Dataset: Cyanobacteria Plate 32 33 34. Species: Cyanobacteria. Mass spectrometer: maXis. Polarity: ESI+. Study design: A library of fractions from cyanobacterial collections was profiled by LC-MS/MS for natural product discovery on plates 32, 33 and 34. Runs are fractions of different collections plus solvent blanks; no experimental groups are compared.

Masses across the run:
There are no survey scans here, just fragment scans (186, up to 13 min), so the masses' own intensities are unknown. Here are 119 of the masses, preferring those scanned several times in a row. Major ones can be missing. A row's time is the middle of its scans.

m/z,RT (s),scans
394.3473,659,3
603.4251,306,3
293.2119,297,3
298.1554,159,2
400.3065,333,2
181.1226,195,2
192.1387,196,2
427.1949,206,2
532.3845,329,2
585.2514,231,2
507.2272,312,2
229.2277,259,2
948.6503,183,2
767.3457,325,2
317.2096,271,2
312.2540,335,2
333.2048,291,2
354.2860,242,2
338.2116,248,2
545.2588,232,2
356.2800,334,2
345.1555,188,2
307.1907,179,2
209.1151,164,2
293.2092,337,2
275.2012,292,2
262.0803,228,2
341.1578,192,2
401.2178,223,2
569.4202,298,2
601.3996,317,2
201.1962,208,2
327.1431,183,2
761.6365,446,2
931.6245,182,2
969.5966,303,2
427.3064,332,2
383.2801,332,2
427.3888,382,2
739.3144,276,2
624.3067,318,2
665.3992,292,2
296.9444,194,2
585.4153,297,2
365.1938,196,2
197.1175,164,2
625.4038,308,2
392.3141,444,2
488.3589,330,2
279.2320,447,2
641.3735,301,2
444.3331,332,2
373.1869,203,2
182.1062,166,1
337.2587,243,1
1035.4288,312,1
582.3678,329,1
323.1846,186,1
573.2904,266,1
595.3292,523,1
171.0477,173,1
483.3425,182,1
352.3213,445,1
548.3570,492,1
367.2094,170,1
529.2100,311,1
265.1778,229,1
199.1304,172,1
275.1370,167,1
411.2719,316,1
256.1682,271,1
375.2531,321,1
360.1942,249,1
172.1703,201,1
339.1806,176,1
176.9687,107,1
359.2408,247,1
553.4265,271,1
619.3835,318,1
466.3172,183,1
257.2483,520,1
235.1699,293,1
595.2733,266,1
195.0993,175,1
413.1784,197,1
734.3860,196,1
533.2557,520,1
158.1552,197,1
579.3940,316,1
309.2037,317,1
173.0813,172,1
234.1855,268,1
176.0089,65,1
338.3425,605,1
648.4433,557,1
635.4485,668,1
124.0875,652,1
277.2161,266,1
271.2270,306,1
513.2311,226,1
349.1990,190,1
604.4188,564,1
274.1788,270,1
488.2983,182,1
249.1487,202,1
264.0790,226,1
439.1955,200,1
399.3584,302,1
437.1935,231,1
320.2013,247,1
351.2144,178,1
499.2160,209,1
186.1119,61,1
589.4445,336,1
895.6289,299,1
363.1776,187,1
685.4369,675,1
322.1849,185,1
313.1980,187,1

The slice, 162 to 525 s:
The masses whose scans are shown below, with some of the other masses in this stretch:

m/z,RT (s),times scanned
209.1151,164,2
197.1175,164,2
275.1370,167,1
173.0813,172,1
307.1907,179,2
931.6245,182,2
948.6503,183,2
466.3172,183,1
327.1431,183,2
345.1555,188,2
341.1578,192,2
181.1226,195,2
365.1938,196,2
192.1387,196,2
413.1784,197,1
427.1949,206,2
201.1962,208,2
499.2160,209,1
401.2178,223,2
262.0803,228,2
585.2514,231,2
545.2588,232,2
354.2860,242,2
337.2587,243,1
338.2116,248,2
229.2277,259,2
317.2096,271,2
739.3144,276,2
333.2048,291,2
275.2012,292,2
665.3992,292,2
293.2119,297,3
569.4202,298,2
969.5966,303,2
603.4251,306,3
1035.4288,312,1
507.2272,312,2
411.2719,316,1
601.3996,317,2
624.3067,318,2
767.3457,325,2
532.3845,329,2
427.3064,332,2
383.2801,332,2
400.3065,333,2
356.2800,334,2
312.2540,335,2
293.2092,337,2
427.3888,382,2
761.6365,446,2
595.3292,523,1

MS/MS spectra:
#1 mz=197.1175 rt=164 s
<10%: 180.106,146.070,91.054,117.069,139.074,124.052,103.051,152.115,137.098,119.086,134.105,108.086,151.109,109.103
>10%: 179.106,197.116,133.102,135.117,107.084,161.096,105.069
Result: The ion is C11H17O3+. Confidence 1.00. Class: Benzofurans.
Assigned peaks:
  197.116 C11H17O3+ precursor
  179.106 C11H15O2+ loss of H2O
  161.096 C11H13O+ loss of 2 H2O
  135.117 C10H15+ loss of CH2O3
  133.102 C10H13+ loss of CH2O2 + H2O
  119.086 C9H11+ loss of C2H6O3
  107.084 C8H11+ loss of C3H6O3
  105.069 C8H9+ loss of C3H8O3
  91.054 C7H7+ loss of C4H10O3

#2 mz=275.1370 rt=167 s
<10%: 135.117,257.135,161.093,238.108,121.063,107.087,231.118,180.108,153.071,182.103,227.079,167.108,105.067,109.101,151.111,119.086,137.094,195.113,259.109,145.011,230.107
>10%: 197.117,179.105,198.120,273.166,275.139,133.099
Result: Best ion formula, uncertain: C13H20N2NaO3+. Confidence 0.54.
Assigned peaks:
  275.139 C13H20N2NaO3+ precursor
  197.117 C11H17O3+ loss of C2H3N2Na
  179.105 C11H15O2+ loss of C2H5N2NaO
  161.093 C9H14NaO+ loss of C4H6N2O2
  135.117 C10H15+ loss of C3H5N2NaO3
  121.063 C6H10NaO+ loss of C7H10N2O2

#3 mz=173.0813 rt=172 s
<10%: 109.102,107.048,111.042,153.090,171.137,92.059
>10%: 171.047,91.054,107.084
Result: No confident match or formula.

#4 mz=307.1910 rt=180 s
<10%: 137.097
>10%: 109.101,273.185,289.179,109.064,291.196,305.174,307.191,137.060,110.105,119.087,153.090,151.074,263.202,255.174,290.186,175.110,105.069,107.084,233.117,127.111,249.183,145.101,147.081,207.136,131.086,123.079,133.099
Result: The ion is C18H27O4+. Confidence 0.99.
Assigned peaks:
  307.191 C18H27O4+ precursor
  290.186 C18H26O3+•
  289.179 C18H25O3+ loss of H2O
  249.183 C16H25O2+ loss of C2H2O2
  233.117 C14H17O3+ loss of C4H10O
  147.081 C10H11O+ loss of C8H16O3
  145.101 C11H13+ loss of C7H14O4
  137.097 C9H13O+ loss of C9H14O3
  137.060 C8H9O2+ loss of C10H18O2
  131.086 C10H11+ loss of C8H16O4
  127.111 C8H15O+ loss of C10H12O3
  119.087 C9H11+ loss of C9H16O4
  109.101 C8H13+ loss of C10H14O4
  109.064 C7H9O+ loss of C11H18O3

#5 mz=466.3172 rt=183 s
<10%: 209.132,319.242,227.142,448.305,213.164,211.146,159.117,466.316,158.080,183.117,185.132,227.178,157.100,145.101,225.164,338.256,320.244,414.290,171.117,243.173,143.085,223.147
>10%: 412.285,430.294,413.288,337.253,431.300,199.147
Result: Putatively glycocholic acid (C26H43NO6, [M+H]+): CC(CCC(=O)NCC(=O)O)C1CCC2C3C(O)CC4CC(O)CCC4(C)C3CC(O)C12C.
Assigned peaks:
  466.316 C26H44NO6+ precursor
  448.305 C26H42NO5+ loss of H2O
  430.294 C26H40NO4+ loss of 2 H2O
  412.285 C26H38NO3+ loss of 3 H2O
  337.253 C24H33O+
  319.242 C24H31+
  243.173 C17H23O+
  227.178 C17H23+
  227.142 C16H19O+
  225.164 C17H21+
  223.147 C17H19+
  213.164 C16H21+
  209.132 C16H17+
  199.147 C15H19+
  185.132 C14H17+
  183.117 C14H15+
  171.117 C13H15+
  159.117 C12H15+
  158.080 C7H12NO3+ (*C(C)CCC(=O)NCC(=O)O)
  157.100 C12H13+

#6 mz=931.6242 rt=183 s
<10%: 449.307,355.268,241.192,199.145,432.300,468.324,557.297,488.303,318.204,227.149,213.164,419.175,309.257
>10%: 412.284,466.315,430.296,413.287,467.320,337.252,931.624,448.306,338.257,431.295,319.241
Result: Comes out with scan 5, and the two masses fit one molecule, C26H43NO6, as [M+H]+ there and [2M+H]+ here. The ion is then C52H87N2O12+.
Assigned peaks:
  931.624 C52H87N2O12+ precursor
  557.297 C28H45O11+
  466.315 C26H44NO6+
  448.306 C26H42NO5+
  431.295 C30H39O2+
  430.296 C26H40NO4+
  412.284 C26H38NO3+
  338.257 C19H34N2O3+•
  337.252 C24H33O+
  319.241 C24H31+
  241.192 C13H25N2O2+
  199.145 C10H19N2O2+

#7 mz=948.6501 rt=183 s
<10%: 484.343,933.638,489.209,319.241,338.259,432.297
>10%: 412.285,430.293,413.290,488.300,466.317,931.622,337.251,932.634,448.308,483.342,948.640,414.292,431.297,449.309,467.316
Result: Appears at about the same time as scan 5, and together they fit one molecule, C26H43NO6, as [M+H]+ there and [2M+NH4]+ here. The ion is then C52H90N3O12+.
Assigned peaks:
  932.634 C52H88N2O12+•
  931.622 C52H87N2O12+ loss of NH3
  488.300 C28H42NO6+
  483.342 C26H47N2O6+
  467.316 C30H43O4+
  466.317 C26H44NO6+
  449.309 C23H45O8+
  412.285 C26H38NO3+
  338.259 C22H32N3+
  319.241 C24H31+

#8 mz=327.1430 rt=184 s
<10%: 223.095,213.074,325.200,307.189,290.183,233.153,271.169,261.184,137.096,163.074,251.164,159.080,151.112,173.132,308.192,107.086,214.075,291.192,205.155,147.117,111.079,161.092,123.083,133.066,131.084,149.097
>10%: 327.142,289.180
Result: By mass alone: 173.132 C13H17+, 149.097 C10H13O+, 147.117 C11H15+, 107.086 C8H11+.

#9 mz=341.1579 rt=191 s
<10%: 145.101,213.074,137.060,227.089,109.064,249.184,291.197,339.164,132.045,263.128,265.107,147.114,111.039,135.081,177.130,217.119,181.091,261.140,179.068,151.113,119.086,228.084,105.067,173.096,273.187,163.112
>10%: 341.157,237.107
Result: By mass alone: 151.113 C10H15O+, 145.101 C11H13+, 119.086 C9H11+.

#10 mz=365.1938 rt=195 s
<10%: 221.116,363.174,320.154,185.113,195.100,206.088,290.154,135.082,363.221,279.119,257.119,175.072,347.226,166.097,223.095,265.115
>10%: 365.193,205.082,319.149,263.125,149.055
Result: C18H30NaO6+; most likely C18H30O6 as [M+Na]+. No structure assigned. Confidence 0.93.
Assigned peaks:
  365.193 C18H30NaO6+ precursor
  319.149 C16H24NaO5+ loss of C2H6O
  279.119 C13H20NaO5+ loss of C5H10O
  263.125 C13H20NaO4+ loss of C5H10O2
  205.082 C10H14NaO3+ loss of C8H16O3
  195.100 C9H16NaO3+ loss of C9H14O3
  175.072 C9H12NaO2+ loss of C9H18O4

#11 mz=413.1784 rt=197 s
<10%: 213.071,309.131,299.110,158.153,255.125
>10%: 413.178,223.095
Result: C18H30NaO9+; most likely C18H30O9 as [M+Na]+. No structure assigned. Confidence 0.97.
Candidates for C18H30O9 [M+Na]+, with the chance of each:
  CCOC(=O)CC(C)OC(=O)CC(C)OC(=O)CC(C)OC(=O)CC(C)O (in silico): 0.16
  none of these: 0.84
Assigned peaks:
  413.178 C18H30NaO9+ precursor
  213.071 C17H9+

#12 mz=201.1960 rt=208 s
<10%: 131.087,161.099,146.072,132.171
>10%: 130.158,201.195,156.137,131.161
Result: C11H25N2O+; most likely C11H24N2O as [M+H]+. No structure assigned. Confidence 0.91.
Assigned peaks:
  201.195 C11H25N2O+ precursor
  156.137 C9H18NO+ loss of C2H7N
  130.158 C8H20N+ loss of C3H5NO

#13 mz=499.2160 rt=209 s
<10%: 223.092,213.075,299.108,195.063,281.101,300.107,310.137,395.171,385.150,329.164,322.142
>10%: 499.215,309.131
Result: C22H36NaO11+; most likely C22H36O11 as [M+Na]+. No structure assigned. Confidence 0.97.
Candidates for C22H36O11 [M+Na]+, with the chance of each:
  CCOC(=O)CC(C)OC(=O)CC(C)OC(=O)CC(C)OC(=O)CC(C)OC(=O)CC(C)O (in silico): 0.20
  none of these: 0.80
Assigned peaks:
  499.215 C22H36NaO11+ precursor
  395.171 C20H27O8+
  385.150 C18H25O9+
  309.131 C14H22NaO6+ loss of C8H14O5
  299.108 C12H20NaO7+
  213.075 C10H13O5+
  195.063 C8H12NaO4+

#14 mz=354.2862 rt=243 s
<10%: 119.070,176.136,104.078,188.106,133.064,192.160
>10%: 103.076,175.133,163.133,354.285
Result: Tentatively CCCCOCCOCCOCOCCOCCOCCCC (C17H36O6, [M+NH4]+). Confidence 0.52.
Candidates for C17H36O6 [M+NH4]+, with the chance of each:
  CCCCOCCOCCOCOCCOCCOCCCC: 0.52
  CC(C)COCCOCCOCOCCOCCOCC(C)C: 0.08
  none of these: 0.40
Assigned peaks:
  354.285 C17H40NO6+ precursor
  175.133 C9H19O3+
  163.133 C8H19O3+ loss of C9H21NO3
  119.070 C5H11O3+
  103.076 C5H11O2+

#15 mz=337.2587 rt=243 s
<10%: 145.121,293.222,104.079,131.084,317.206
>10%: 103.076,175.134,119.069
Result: Comes out with scan 14, and together they fit one molecule, C17H36O6, as [M+NH4]+ there and [M+H]+ here. So this ion is probably C17H37O6+.
Candidates for C17H36O6 [M+H]+, with the chance of each:
  CCCCOCCOCCOCOCCOCCOCCCC: 0.47
  CC(C)COCCOCCOCOCCOCCOCC(C)C: 0.12
  none of these: 0.41
Assigned peaks:
  175.134 C9H19O3+ loss of C8H18O3
  119.069 C5H11O3+
  103.076 C5H11O2+

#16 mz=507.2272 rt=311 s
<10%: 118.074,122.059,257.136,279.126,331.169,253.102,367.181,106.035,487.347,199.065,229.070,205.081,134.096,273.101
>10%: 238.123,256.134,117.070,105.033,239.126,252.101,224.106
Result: C32H30N2O4, seen as [M+H]+. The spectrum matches Asperphenamate, O=C(NC(COC(=O)C(Cc1ccccc1)NC(=O)c1ccccc1)Cc1ccccc1)c1ccccc1 (MSI level 2). Isomers are not excluded.
Assigned peaks:
  256.134 C16H18NO2+
  253.102 C20H13+
  252.101 C16H14NO2+
  238.123 C16H16NO+ (*CC(Cc1ccccc1)NC(=O)c1ccccc1)
  224.106 C15H14NO+ (*C(Cc1ccccc1)NC(=O)c1ccccc1)
  134.096 C9H12N+
  117.070 C9H9+
  105.033 C7H5O+ benzoyl

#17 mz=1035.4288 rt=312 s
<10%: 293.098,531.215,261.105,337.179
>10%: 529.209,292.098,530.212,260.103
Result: Comes out with scan 16, and together they fit one molecule, C32H30N2O4, as [M+H]+ there and [2M+Na]+ here. So this ion is probably C64H60N4NaO8+.

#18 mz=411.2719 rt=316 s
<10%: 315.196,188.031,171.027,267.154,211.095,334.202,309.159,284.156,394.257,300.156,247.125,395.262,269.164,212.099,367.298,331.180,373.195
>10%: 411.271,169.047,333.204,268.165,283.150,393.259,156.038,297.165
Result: Neutral losses: H2O to 393.259. Ranked ion formulas (unconfirmed): C21H40NaO6+, score 0.16.

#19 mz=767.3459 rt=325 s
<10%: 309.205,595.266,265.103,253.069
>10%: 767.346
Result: Best ion formula, uncertain: C36H56NaO16+. Confidence 0.60.

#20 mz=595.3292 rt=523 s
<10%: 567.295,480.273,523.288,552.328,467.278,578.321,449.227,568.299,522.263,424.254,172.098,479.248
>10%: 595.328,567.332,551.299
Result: Neutral losses: CO to 567.332, C2H4 to 567.295.

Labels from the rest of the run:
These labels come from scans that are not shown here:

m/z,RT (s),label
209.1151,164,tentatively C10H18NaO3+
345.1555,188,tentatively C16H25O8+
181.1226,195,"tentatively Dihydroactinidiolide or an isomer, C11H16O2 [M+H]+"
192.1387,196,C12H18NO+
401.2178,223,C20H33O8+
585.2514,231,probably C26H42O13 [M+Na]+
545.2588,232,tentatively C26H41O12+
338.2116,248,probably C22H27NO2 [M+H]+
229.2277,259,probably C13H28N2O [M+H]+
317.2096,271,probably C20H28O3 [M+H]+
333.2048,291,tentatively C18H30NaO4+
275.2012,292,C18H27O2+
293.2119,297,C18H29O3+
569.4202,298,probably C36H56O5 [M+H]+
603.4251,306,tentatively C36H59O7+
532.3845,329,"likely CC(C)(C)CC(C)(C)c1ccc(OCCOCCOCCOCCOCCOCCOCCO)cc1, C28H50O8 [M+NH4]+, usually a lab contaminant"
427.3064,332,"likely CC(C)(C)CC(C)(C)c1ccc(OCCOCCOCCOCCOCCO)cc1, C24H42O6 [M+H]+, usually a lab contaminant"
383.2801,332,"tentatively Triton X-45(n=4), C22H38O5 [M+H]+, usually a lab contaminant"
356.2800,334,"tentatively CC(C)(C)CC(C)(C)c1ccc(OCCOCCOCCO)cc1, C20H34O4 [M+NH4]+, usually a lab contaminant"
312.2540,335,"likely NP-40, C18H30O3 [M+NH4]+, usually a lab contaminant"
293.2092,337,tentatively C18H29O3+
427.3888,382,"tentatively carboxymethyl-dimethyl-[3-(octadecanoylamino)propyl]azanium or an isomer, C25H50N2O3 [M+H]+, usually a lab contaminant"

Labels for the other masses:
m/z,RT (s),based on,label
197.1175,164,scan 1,C11H17O3+
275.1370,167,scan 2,tentatively C13H20N2NaO3+
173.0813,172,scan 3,unassigned
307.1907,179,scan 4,C18H27O4+
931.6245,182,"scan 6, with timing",probably [2M+H]+ of the molecule that gives 466.3172 (putatively glycocholic acid)
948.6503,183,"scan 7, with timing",probably [2M+NH4]+ of the molecule that gives 466.3172 (putatively glycocholic acid)
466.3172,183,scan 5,"putatively glycocholic acid, C26H43NO6 [M+H]+"
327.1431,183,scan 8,unassigned
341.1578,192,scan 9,unassigned
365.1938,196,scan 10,probably C18H30O6 [M+Na]+
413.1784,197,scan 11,probably C18H30O9 [M+Na]+
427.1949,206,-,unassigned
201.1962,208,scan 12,probably C11H24N2O [M+H]+
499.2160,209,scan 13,probably C22H36O11 [M+Na]+
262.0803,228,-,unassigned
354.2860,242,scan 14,"tentatively CCCCOCCOCCOCOCCOCCOCCCC, C17H36O6 [M+NH4]+, usually a lab contaminant"
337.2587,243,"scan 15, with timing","probably [M+H]+ of the molecule that gives 354.2860 (tentatively CCCCOCCOCCOCOCCOCCOCCCC), usually a lab contaminant"
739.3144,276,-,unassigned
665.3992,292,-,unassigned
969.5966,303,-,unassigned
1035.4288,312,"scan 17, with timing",probably [2M+Na]+ of the molecule that gives 507.2272 (putatively Asperphenamate)
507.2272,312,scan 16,"putatively Asperphenamate, C32H30N2O4 [M+H]+"
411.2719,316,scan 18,unassigned
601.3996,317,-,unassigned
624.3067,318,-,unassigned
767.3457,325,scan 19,tentatively C36H56NaO16+
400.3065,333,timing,"probably [M+NH4]+ of the molecule that gives 383.2801 (tentatively Triton X-45(n=4)), usually a lab contaminant"
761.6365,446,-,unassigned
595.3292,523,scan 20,unassigned

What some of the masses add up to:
- At 183 s, 3 masses probably come from one molecule, putatively glycocholic acid (C26H43NO6): 466.3172 [M+H]+, 931.6245 [2M+H]+ and 948.6503 [2M+NH4]+.
- At 242 s, 2 masses probably come from one molecule, tentatively CCCCOCCOCCOCOCCOCCOCCCC (C17H36O6), usually a lab contaminant: 354.2860 [M+NH4]+ and 337.2587 [M+H]+.
- At 312 s, 2 masses probably come from one molecule, putatively Asperphenamate (C32H30N2O4): 507.2272 [M+H]+ and 1035.4288 [2M+Na]+.
- At 332 s, 2 masses probably come from one molecule, tentatively Triton X-45(n=4) (C22H38O5), usually a lab contaminant: 383.2801 [M+H]+ and 400.3065 [M+NH4]+.